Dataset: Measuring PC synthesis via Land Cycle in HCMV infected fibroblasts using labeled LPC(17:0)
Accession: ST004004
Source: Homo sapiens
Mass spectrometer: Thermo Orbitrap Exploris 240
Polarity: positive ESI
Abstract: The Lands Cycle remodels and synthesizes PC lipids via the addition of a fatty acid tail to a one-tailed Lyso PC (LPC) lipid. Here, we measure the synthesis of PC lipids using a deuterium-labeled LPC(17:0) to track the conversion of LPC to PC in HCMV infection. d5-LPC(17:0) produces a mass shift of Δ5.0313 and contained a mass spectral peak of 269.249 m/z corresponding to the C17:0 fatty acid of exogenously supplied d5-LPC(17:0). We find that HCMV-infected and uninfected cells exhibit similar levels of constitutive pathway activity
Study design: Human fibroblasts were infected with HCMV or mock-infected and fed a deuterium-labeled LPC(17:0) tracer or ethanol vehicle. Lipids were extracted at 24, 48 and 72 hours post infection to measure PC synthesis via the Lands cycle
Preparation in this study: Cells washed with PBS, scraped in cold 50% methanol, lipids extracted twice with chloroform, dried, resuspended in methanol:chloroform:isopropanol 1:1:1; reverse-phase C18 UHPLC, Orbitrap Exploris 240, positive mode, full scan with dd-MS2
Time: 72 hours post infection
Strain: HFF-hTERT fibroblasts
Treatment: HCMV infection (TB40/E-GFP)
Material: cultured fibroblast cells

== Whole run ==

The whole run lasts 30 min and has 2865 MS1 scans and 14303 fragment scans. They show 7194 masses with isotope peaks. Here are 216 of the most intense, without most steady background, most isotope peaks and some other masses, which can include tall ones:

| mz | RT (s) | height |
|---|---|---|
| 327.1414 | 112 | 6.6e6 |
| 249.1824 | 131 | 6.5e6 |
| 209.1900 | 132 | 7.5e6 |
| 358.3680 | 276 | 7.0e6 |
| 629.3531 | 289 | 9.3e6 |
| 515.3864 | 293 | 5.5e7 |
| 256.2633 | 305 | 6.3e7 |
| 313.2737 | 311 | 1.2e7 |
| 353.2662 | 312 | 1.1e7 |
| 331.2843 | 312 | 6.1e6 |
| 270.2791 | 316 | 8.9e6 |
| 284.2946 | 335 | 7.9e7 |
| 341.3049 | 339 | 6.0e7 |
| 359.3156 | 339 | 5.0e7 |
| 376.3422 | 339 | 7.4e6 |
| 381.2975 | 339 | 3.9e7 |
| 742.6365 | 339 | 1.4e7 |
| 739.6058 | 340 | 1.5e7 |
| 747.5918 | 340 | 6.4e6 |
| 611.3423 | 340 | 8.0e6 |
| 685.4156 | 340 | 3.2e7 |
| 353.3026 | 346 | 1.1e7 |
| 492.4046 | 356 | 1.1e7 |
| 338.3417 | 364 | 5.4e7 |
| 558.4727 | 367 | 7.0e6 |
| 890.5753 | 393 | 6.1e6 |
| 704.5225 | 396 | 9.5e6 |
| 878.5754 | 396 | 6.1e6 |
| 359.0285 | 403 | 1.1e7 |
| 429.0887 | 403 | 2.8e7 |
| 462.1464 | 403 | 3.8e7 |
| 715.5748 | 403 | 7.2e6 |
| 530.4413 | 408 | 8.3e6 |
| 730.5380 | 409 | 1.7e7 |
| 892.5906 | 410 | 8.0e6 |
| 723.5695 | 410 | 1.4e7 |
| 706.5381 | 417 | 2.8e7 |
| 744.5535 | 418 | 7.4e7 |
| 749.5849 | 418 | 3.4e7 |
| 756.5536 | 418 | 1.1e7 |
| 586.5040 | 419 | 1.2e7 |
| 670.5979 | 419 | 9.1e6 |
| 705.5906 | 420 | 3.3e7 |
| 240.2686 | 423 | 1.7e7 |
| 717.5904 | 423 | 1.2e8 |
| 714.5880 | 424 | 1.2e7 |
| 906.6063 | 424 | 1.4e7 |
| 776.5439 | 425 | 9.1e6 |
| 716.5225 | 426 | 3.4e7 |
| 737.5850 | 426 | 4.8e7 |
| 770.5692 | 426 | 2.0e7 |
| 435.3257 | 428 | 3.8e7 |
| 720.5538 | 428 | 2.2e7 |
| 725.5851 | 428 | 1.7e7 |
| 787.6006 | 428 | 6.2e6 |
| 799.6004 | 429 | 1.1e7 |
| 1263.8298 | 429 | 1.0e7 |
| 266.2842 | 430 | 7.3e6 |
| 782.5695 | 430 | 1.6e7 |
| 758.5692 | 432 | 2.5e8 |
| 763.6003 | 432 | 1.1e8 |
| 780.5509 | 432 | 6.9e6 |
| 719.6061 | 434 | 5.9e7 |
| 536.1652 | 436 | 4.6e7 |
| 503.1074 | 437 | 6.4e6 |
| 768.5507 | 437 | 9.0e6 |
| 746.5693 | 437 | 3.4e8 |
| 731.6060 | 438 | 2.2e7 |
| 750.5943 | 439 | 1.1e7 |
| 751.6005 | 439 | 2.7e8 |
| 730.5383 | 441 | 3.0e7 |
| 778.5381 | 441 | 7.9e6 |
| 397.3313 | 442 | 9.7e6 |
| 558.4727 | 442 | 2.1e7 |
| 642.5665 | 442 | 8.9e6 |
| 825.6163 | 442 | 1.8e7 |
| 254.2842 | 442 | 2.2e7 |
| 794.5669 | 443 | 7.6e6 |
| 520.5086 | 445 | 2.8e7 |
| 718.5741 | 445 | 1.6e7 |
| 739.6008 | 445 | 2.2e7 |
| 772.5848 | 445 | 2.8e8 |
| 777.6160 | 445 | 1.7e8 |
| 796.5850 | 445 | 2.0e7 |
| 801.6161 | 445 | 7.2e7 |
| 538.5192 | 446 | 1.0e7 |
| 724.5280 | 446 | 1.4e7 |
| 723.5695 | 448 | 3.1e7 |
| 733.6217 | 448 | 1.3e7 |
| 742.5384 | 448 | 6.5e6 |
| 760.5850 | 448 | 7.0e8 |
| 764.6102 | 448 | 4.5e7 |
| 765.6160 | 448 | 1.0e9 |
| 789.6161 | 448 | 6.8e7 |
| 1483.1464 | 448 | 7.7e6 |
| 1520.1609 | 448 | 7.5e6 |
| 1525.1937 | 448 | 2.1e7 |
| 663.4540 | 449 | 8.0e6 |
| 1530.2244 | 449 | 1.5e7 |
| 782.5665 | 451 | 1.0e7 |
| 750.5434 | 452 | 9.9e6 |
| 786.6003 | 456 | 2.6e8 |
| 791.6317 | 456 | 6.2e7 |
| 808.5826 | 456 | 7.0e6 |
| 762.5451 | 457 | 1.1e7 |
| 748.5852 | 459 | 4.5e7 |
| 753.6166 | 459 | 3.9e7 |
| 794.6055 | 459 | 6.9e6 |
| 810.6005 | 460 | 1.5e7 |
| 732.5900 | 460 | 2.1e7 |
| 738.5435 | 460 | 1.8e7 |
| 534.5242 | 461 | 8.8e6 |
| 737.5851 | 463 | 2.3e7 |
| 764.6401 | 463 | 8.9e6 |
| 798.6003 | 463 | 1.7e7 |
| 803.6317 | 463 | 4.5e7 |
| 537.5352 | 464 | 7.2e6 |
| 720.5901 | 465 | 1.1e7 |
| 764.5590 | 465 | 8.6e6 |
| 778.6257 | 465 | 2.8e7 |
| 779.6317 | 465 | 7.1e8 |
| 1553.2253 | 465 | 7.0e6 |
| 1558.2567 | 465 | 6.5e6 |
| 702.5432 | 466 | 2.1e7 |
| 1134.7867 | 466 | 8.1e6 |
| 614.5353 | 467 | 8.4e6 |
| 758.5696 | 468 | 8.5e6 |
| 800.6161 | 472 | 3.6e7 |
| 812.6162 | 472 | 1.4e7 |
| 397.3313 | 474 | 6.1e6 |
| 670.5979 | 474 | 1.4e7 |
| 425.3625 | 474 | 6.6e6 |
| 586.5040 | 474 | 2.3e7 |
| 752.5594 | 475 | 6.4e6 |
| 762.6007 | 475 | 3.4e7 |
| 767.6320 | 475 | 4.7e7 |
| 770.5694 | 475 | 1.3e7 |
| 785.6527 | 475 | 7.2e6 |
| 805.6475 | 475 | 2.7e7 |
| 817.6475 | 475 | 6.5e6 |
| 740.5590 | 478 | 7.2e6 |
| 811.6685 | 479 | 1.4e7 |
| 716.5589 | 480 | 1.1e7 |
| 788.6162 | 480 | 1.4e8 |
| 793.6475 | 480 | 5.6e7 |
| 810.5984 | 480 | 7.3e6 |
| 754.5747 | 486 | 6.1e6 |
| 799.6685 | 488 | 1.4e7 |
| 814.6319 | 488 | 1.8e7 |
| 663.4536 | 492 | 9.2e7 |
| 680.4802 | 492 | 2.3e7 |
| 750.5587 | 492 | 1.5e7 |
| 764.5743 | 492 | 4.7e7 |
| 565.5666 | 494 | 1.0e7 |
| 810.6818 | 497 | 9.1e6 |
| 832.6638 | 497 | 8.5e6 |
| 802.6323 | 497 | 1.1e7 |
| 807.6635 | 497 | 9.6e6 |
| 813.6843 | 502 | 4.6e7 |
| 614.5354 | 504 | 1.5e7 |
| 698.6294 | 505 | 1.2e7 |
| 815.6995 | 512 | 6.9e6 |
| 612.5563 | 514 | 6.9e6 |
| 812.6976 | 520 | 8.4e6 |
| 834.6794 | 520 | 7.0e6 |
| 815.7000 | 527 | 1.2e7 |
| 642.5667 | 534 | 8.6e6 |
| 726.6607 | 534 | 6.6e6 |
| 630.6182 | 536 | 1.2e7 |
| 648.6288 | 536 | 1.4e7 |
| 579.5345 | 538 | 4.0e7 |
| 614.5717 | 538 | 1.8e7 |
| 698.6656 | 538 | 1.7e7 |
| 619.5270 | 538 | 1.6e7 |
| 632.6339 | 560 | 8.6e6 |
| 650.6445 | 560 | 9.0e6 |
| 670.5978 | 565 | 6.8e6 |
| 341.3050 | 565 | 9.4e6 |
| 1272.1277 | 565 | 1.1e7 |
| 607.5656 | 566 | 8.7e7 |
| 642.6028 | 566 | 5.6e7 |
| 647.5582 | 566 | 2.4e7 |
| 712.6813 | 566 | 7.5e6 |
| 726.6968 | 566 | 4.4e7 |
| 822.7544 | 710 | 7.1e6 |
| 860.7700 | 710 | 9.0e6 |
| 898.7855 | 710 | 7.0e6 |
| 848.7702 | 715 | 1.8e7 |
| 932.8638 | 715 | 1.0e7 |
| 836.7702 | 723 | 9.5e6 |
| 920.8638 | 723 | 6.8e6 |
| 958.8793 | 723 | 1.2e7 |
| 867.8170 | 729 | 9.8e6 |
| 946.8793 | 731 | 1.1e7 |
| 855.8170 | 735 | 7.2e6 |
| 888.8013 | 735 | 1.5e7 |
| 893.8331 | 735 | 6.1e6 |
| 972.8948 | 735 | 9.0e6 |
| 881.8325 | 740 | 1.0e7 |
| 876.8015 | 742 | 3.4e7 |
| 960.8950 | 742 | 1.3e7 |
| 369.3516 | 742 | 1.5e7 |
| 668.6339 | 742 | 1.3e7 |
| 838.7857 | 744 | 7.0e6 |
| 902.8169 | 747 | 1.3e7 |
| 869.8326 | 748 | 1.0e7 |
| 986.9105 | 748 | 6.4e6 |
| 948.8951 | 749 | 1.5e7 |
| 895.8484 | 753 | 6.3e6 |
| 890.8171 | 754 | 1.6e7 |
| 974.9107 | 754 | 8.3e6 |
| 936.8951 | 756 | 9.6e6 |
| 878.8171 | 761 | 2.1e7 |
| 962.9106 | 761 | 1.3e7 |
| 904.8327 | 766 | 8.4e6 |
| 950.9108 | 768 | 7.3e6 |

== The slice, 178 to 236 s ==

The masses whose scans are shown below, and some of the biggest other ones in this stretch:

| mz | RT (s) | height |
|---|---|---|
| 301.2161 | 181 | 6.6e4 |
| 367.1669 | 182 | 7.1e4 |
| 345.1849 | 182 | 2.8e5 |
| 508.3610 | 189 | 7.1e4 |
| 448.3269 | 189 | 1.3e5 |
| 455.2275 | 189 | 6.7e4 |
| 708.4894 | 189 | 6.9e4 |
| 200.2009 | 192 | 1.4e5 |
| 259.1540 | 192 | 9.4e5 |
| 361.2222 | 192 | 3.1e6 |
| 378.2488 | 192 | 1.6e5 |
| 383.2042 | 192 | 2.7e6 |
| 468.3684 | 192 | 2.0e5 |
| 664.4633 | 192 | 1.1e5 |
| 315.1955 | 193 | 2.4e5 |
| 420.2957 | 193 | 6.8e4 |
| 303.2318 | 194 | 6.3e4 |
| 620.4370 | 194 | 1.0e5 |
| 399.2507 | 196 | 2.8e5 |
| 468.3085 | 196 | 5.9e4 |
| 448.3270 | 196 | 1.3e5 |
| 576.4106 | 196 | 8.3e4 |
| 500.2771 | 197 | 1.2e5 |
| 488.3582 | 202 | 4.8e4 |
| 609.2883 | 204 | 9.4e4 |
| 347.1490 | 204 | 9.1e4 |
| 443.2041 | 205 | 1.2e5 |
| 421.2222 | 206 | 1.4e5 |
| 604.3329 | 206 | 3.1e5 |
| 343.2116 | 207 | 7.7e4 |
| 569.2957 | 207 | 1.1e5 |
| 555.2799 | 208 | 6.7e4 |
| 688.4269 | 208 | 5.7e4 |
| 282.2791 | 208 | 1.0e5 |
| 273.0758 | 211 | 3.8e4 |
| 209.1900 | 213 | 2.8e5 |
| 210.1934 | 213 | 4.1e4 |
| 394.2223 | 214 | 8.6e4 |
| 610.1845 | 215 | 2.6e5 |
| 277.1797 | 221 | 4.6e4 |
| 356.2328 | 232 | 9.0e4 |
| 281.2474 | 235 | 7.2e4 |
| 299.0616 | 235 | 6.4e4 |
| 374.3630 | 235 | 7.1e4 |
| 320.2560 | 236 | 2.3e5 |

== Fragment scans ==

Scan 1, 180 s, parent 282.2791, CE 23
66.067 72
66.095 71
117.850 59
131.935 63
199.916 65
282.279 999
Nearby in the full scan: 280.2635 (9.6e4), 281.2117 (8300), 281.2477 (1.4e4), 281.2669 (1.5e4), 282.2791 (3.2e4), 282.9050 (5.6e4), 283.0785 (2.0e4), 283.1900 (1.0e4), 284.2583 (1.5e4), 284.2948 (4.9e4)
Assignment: Best ion formula, uncertain: C18H36NO+. The spectrum may be mixed.

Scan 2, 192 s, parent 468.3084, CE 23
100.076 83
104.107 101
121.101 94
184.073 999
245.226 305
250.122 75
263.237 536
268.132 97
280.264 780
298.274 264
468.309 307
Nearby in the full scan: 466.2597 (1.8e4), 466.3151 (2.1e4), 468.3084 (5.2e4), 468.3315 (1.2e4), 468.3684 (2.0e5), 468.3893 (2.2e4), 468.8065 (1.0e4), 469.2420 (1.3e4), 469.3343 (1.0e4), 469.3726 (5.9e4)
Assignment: Ion formula C22H47NO7P+; adduct and structure open. Likely class: Glycerophospholipids.
Peak formulas, by exact mass: 100.076 C5H10NO+; 104.107 C5H14NO+; 121.101 C9H13+; 184.073 C5H15NO4P+; 245.226 C18H29+; 280.264 C18H34NO+; 298.274 C18H36NO2+ loss of C4H11O5P; 468.309 C22H47NO7P+ (precursor)

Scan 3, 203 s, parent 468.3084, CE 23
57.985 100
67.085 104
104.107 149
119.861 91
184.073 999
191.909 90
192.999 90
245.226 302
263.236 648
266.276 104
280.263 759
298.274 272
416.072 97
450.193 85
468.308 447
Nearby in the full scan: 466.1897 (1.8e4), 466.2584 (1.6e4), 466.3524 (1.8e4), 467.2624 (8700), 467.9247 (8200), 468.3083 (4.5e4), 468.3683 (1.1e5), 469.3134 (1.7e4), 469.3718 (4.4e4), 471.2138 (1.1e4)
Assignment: Ion formula C22H47NO7P+; adduct and structure open. Likely class: Glycerophospholipids.
Peak formulas, by exact mass: 104.107 C5H14NO+; 184.073 C5H15NO4P+; 245.226 C18H29+; 280.263 C18H34NO+; 298.274 C18H36NO2+ loss of C4H11O5P; 468.308 C22H47NO7P+ (precursor)

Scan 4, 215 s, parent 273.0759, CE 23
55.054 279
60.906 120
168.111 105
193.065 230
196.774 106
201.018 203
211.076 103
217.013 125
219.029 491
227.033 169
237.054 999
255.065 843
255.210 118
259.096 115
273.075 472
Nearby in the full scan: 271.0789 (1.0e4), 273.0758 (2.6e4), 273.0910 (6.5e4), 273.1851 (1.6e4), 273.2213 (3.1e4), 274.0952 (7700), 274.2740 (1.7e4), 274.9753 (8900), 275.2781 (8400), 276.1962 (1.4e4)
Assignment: Ion formula C15H13O5+; adduct and structure open.
Peak formulas, by exact mass: 55.054 C4H7+; 193.065 C14H9O+ loss of CH4O4; 211.076 C14H11O2+ loss of CH2O3; 219.029 C11H7O5+ loss of C4H6; 227.033 C13H7O4+ loss of C2H6O; 237.054 C15H9O3+ loss of 2 H2O; 255.065 C15H11O4+ loss of H2O; 273.075 C15H13O5+ (precursor)

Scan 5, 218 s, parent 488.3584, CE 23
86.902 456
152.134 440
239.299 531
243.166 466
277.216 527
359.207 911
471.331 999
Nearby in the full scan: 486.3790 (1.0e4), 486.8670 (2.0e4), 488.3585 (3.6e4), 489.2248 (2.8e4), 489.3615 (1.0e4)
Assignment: Best ion formula, uncertain: C26H50NO7+. This scan alone may not settle the call. Much of the strong signal is not assigned to this ion.

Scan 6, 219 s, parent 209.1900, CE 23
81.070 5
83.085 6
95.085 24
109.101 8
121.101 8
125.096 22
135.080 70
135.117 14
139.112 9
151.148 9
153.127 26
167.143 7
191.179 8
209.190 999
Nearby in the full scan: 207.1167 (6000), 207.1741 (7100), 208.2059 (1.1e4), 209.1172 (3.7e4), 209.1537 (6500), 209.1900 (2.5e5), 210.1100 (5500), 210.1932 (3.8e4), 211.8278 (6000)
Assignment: Ion formula C14H25O+; adduct and structure open.
Peak formulas, by exact mass: 81.070 C6H9+ loss of C8H16O; 83.085 C6H11+ loss of C8H14O; 95.085 C7H11+ loss of C7H14O; 109.101 C8H13+ loss of C6H12O; 121.101 C9H13+ loss of C5H12O; 125.096 C8H13O+ loss of C6H12; 135.117 C10H15+ loss of C4H10O; 139.112 C9H15O+ loss of C5H10; 151.148 C11H19+ loss of C3H6O; 153.127 C10H17O+ loss of C4H8; 167.143 C11H19O+ loss of C3H6; 191.179 C14H23+ loss of H2O; 209.190 C14H25O+ (precursor)

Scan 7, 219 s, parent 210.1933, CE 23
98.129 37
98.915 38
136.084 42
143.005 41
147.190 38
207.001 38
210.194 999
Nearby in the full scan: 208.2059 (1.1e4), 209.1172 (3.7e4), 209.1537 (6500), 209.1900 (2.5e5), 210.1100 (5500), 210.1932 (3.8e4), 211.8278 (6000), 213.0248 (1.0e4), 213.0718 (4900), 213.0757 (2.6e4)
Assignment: Ion formula C14H25O+; adduct and structure open. The selected precursor is its M+1 isotope peak.

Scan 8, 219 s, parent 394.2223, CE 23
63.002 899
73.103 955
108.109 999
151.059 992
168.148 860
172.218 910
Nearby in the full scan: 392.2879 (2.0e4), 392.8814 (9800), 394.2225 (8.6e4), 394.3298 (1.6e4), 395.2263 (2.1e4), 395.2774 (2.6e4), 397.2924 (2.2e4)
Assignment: Best ion formula, uncertain: C21H32NO6+. This ion alone may not settle the call.

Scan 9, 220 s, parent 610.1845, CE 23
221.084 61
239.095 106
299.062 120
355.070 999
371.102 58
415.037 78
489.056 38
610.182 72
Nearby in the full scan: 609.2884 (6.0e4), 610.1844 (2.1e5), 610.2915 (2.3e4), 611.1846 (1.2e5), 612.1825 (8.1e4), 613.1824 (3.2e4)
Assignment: Likely siloxane background ion.

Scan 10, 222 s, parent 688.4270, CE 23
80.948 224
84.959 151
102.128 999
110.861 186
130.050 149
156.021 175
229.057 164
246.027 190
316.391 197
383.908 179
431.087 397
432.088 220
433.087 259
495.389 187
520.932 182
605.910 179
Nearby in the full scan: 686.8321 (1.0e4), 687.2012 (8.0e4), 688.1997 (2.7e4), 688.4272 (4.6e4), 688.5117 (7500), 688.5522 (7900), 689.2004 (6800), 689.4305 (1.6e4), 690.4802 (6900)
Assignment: Not annotated.

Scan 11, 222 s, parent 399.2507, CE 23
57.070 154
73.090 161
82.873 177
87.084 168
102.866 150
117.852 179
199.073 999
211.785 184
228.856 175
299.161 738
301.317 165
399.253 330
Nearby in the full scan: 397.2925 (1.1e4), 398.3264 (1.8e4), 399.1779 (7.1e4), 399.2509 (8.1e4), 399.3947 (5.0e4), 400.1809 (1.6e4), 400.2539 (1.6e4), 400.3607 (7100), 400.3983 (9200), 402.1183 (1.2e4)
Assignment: [M+H]+ of C18H39O7P; best candidate, uncertain: Tri(butoxyethyl)phosphate, CCCCOCCOP(=O)(OCCOCCCC)OCCOCCCC. The spectrum may be mixed.
Peak formulas, by exact mass: 57.070 C4H9+; 199.073 C6H16O5P+; 299.161 C12H28O6P+ loss of C6H12O; 399.253 C18H40O7P+ (precursor)
Structure candidates for C18H39O7P [M+H]+, most likely first: Tri(butoxyethyl)phosphate, CCCCOCCOP(=O)(OCCOCCCC)OCCOCCCC (60%); tris[1-(2-methylpropoxy)ethyl] phosphate, CC(C)COC(C)OP(=O)(OC(C)OCC(C)C)OC(C)OCC(C)C (7%); tris(1-propoxypropyl) phosphate, CCCOC(CC)OP(=O)(OC(CC)OCCC)OC(CC)OCCC (7%); none of these (26%)

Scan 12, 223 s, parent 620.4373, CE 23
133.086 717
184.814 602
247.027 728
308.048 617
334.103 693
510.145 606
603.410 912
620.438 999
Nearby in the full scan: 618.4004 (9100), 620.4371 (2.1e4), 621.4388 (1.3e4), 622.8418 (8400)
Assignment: Best ion formula, uncertain: C32H62NO10+. This scan alone may not settle the call.

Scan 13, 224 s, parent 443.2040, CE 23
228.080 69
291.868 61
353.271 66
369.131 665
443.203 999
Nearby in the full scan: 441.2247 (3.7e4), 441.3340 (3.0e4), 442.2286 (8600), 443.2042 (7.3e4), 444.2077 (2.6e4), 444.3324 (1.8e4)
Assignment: Ion formula C23H32NaO7+; adduct and structure open.
Peak formulas, by exact mass: 369.131 C19H22NaO6+ loss of C4H10O; 443.203 C23H32NaO7+ (precursor)
Structure candidates for C23H32O7 [M+Na]+, most likely first: CC(C)COC(=O)C1C(=O)CC(C)(O)C(C(=O)OCC(C)C)C1c1ccc(O)cc1 (37%); CC(C)COC(=O)C1C(=O)CC(C)(O)C(C(=O)OCC(C)C)C1c1cccc(O)c1 (6%); none of these (57%)

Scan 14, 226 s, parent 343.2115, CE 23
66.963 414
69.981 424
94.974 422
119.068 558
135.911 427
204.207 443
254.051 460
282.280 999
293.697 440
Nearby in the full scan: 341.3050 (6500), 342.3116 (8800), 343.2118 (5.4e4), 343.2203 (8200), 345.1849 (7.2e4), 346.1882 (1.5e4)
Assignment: Best ion formula, uncertain: C18H31O6+. This ion alone may not settle the call. Much of the strong signal is not assigned to this ion.

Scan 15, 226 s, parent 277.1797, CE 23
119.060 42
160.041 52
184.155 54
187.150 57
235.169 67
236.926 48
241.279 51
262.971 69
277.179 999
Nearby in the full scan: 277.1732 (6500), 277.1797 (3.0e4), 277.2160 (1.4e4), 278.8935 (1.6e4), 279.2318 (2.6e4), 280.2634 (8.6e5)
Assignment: Best ion formula, uncertain: C17H25O3+. This scan alone may not settle the call.

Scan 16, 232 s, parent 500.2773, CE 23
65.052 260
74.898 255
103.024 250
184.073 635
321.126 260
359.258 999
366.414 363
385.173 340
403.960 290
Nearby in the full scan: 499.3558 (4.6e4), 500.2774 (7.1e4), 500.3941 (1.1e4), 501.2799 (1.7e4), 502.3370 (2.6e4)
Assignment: Best ion formula, uncertain: C25H43NO7P+.
Peak formulas, by exact mass: 184.073 C5H15NO4P+; 359.258 C23H35O3+ loss of C2H8NO4P

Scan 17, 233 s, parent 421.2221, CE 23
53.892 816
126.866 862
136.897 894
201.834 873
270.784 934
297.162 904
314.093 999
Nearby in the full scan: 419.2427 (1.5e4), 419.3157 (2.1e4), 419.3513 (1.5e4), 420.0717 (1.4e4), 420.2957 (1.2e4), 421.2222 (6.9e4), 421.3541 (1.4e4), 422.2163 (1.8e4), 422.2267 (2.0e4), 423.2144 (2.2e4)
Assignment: Best ion formula, uncertain: C23H33O7+. This ion alone may not settle the call. Much of the strong signal is not assigned to this ion.

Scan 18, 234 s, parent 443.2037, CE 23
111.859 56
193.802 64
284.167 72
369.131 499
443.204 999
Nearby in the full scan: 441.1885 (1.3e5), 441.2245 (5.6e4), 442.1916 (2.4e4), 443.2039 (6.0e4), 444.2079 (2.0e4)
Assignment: Best ion formula, uncertain: C23H32NaO7+.
Peak formulas, by exact mass: 369.131 C19H22NaO6+ loss of C4H10O; 443.204 C23H32NaO7+ (precursor)
Structure candidates for C23H32O7 [M+Na]+, most likely first: CC(C)COC(=O)C1C(=O)CC(C)(O)C(C(=O)OCC(C)C)C1c1ccc(O)cc1 (15%); CC(C)COC(=O)C1C(=O)CC(C)(O)C(C(=O)OCC(C)C)C1c1cccc(O)c1 (5%); none of these (80%)

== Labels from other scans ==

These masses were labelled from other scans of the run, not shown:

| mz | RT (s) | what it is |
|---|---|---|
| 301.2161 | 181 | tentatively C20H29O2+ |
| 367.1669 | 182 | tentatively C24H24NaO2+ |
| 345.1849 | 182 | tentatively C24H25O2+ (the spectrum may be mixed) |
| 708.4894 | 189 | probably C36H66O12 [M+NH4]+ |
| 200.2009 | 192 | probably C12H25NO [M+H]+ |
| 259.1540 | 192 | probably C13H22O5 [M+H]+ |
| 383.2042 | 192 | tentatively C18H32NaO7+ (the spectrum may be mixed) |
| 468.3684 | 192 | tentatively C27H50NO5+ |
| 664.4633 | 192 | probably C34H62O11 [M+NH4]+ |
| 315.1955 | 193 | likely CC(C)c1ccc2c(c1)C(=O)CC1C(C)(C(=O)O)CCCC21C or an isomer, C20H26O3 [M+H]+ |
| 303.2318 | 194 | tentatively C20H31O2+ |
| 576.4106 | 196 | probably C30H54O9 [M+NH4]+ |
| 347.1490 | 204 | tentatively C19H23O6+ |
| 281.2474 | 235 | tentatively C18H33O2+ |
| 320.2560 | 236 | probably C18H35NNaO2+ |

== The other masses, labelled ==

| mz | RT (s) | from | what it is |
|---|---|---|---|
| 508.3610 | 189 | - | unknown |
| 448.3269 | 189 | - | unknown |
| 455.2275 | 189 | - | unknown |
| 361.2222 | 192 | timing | probably [M+H]+ of the molecule that gives 383.2042 (tentatively C18H32O7) |
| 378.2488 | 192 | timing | probably [M+NH4]+ of the molecule that gives 383.2042 (tentatively C18H32O7) |
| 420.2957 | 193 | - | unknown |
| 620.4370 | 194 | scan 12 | tentatively C32H62NO10+ |
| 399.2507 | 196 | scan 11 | tentatively Tri(butoxyethyl)phosphate, C18H39O7P [M+H]+ (the spectrum may be mixed), usually a lab contaminant |
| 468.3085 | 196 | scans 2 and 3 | C22H47NO7P+ |
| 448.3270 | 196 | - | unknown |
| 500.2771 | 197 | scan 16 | tentatively C25H43NO7P+ |
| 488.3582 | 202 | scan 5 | tentatively C26H50NO7+ (the spectrum may be mixed) |
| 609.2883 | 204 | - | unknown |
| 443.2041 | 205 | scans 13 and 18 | C23H32NaO7+ |
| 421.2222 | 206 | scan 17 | tentatively C23H33O7+ (the spectrum may be mixed) |
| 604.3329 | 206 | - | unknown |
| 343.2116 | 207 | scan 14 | tentatively C18H31O6+ (the spectrum may be mixed) |
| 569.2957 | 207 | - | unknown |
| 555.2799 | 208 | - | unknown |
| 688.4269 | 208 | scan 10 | unknown |
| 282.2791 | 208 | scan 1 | tentatively C18H36NO+ (the spectrum may be mixed) |
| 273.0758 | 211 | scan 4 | C15H13O5+ |
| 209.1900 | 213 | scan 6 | C14H25O+ |
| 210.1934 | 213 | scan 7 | perhaps an isotope peak of C14H25O+ |
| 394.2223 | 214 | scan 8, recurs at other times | tentatively C21H32NO6+ (perhaps background, or a peak's tail) |
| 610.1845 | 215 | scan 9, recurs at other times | probably a siloxane background ion (perhaps background, or a peak's tail) |
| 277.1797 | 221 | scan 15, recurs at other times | tentatively C17H25O3+ (perhaps background, or a peak's tail) |
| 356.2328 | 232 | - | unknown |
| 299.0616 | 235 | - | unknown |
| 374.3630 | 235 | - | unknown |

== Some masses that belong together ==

- At 192 s, 3 masses probably come from one molecule, C18H32O7: 383.2042 [M+Na]+, 361.2222 [M+H]+ and 378.2488 [M+NH4]+.